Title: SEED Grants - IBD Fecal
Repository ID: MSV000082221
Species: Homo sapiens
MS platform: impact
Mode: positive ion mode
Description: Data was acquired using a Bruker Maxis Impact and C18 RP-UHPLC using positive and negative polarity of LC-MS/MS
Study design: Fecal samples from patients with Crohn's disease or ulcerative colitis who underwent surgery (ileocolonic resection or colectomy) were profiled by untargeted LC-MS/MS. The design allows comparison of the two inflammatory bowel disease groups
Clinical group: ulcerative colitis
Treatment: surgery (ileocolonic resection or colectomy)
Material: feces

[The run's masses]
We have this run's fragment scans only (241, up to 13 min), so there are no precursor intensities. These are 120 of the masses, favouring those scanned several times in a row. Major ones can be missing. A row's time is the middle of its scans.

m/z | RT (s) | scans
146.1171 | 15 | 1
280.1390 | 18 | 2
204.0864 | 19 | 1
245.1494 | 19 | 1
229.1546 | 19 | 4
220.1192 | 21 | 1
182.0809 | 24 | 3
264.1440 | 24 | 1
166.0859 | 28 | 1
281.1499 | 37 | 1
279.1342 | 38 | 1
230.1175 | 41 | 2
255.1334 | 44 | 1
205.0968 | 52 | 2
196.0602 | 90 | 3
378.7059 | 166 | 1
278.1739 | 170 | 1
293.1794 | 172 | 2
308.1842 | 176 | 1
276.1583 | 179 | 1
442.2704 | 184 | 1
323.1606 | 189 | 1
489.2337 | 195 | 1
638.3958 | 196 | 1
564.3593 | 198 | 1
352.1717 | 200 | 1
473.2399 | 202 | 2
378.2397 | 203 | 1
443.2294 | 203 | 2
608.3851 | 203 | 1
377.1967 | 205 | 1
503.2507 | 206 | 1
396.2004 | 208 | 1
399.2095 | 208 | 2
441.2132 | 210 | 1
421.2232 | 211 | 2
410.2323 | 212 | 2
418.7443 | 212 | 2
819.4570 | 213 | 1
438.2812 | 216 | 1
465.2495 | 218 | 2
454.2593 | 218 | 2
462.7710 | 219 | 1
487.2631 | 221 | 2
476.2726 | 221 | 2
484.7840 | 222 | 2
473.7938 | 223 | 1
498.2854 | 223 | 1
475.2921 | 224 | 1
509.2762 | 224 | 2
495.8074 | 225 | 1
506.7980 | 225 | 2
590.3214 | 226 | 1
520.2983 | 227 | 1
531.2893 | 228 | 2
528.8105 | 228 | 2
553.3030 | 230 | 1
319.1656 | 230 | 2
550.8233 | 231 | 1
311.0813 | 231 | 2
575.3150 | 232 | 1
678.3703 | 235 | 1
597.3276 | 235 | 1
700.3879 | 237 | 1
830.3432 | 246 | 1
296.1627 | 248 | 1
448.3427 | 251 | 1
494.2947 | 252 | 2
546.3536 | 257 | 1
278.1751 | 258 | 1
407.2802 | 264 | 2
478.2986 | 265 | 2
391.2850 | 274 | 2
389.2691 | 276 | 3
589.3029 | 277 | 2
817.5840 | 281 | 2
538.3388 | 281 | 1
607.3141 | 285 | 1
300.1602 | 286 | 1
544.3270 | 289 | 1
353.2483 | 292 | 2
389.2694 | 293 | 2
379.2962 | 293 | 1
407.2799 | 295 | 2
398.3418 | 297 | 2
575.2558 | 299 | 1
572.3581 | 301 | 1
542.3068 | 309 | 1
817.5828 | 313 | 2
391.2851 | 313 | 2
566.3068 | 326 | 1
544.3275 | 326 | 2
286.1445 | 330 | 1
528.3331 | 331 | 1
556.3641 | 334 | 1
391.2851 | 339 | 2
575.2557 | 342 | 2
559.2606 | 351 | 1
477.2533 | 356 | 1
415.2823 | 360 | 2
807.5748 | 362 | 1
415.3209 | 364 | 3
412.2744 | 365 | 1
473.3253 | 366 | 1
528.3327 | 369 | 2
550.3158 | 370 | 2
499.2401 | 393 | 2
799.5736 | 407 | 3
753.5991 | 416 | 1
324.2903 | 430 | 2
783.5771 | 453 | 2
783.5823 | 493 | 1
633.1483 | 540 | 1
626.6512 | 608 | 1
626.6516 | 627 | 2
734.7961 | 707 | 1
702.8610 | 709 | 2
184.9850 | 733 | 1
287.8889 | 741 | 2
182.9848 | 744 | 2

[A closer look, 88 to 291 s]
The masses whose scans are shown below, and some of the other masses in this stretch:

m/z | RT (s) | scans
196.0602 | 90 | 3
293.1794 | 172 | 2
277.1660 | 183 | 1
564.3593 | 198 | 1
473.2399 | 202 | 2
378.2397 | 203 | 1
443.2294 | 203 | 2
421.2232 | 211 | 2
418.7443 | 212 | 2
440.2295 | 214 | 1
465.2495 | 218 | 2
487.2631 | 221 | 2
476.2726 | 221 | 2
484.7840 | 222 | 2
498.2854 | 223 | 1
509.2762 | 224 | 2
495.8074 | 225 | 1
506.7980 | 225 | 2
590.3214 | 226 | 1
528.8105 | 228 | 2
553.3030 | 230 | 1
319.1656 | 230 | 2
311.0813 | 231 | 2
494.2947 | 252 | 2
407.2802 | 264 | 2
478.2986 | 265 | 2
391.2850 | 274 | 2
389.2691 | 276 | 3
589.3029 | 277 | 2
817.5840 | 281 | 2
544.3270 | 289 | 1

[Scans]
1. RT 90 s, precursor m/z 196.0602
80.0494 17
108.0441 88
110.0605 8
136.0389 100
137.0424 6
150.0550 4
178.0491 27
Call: Likely N-Acetyl Mesalazine, CC(=O)Nc1ccc(O)c(C(=O)O)c1 (C9H9NO4, [M+H]+). Estimated probability 0.86.
Possible structures for C9H9NO4 [M+H]+ (probability): N-Acetyl Mesalazine, CC(=O)Nc1ccc(O)c(C(=O)O)c1, p=86%; other, p=14%
Fragment ions: m/z 80.0494 C5H6N+ (loss of C4H4O4); m/z 108.0441 C6H6NO+ (loss of C3H4O3); m/z 110.0605 C6H8NO+ (loss of C3H2O3); m/z 136.0389 C7H6NO2+ (loss of C2H4O2); m/z 150.0550 C8H8NO2+ (loss of CH2O2); m/z 178.0491 C9H8NO3+ (loss of H2O)

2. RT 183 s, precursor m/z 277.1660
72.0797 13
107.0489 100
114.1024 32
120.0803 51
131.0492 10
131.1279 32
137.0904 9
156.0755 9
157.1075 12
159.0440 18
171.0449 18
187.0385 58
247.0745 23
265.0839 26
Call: By mass alone: 157.1075 C6H13N4O+, 156.0755 C6H10N3O2+, 120.0803 C8H10N+, 114.1024 C5H12N3+.

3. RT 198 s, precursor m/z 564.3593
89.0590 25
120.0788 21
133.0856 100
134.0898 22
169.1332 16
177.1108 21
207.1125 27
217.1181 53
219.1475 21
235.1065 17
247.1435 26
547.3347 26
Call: Likely dodecaethylene glycol, OCCOCCOCCOCCOCCOCCOCCOCCOCCOCCOCCOCCO (C24H50O13, [M+NH4]+).

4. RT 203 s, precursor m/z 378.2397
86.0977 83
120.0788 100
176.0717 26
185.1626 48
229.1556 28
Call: Ion C20H32N3O4+, likely [M+H]+ of C20H31N3O4; structure open.

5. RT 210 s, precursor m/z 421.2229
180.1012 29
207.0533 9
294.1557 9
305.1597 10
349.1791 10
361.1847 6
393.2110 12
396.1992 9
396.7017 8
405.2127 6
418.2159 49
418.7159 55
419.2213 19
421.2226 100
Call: No annotation.

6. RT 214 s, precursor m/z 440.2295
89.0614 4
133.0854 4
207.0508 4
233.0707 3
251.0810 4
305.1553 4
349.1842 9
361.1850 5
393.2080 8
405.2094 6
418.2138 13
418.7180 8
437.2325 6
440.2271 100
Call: Best ion formula, uncertain: C22H34NO8+. This spectrum alone may not be enough to confirm it.

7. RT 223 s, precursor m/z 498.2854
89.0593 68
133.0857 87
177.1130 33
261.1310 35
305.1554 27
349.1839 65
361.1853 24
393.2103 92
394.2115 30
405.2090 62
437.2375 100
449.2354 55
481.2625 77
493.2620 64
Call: By mass alone: 133.0857 C6H13O3+, 89.0593 C4H9O2+.

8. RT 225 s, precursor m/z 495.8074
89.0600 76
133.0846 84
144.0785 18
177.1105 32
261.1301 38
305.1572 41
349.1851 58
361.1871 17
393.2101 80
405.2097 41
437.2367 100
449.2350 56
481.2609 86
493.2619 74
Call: By mass alone: 89.0600 C4H9O2+.

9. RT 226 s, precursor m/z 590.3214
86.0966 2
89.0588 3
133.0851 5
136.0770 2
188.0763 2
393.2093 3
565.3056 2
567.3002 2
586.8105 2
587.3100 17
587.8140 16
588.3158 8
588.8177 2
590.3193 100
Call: By mass alone: 89.0588 C4H9O2+, 86.0966 C5H12N+.

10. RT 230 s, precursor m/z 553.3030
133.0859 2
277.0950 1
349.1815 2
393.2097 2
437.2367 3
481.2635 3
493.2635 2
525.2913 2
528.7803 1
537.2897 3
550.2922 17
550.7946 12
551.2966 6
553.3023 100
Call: By mass alone: 133.0859 C6H13O3+.

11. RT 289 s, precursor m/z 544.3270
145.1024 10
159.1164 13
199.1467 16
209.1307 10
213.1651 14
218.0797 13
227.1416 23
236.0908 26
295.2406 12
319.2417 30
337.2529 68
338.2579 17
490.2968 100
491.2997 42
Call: Ion C31H46NO7+, likely [M+H]+ of C31H45NO7; structure open. Estimated probability 0.98.
Possible structures for C31H45NO7 [M+H]+ (probability): CC(CCC(=O)Nc1ccc(O)c(C(=O)O)c1)C1CCC2C3C(O)CC4CC(O)CCC4(C)C3CC(O)C12C (in silico), p=19%; other, p=81%
Fragment ions: m/z 159.1164 C12H15+; m/z 199.1467 C15H19+; m/z 218.0797 C12H12NO3+; m/z 227.1416 C16H19O+; m/z 236.0908 C12H14NO4+; m/z 295.2406 C22H31+; m/z 319.2417 C24H31+; m/z 337.2529 C24H33O+

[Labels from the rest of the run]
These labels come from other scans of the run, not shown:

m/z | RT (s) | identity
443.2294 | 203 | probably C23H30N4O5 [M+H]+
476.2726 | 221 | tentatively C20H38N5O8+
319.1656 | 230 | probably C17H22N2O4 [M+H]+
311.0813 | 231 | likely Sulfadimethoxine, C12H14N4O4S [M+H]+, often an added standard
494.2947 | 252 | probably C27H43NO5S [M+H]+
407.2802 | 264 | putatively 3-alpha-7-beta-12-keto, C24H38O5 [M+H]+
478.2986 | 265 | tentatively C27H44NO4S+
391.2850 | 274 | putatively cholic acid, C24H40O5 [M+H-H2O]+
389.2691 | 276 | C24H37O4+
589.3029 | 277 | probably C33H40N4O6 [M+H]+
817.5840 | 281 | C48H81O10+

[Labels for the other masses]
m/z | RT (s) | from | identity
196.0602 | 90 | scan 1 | likely N-Acetyl Mesalazine, C9H9NO4 [M+H]+
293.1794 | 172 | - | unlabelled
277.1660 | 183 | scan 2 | unlabelled
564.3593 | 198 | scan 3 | likely dodecaethylene glycol, C24H50O13 [M+NH4]+, usually a lab contaminant
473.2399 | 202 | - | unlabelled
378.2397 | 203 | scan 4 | probably C20H31N3O4 [M+H]+
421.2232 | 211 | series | probably a PEG-type polymer or detergent, in a series 44.026 Da apart in neutral mass
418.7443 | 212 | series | probably a PEG-type polymer or detergent, in a series 44.026 Da apart in neutral mass
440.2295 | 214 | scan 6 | tentatively C22H34NO8+
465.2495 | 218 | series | probably a PEG-type polymer or detergent, in a series 44.026 Da apart in neutral mass
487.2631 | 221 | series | probably a PEG-type polymer or detergent, in a series 44.026 Da apart in neutral mass
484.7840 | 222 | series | probably a PEG-type polymer or detergent, in a series 44.026 Da apart in neutral mass
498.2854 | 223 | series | probably a PEG-type polymer or detergent, in a series 44.026 Da apart in neutral mass
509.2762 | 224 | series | probably a PEG-type polymer or detergent, in a series 44.026 Da apart in neutral mass
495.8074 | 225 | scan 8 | unlabelled
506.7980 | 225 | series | probably a PEG-type polymer or detergent, in a series 44.026 Da apart in neutral mass
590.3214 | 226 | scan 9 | unlabelled
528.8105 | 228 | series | probably a PEG-type polymer or detergent, in a series 44.026 Da apart in neutral mass
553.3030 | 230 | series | probably a PEG-type polymer or detergent, in a series 44.026 Da apart in neutral mass
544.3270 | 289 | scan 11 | probably C31H45NO7 [M+H]+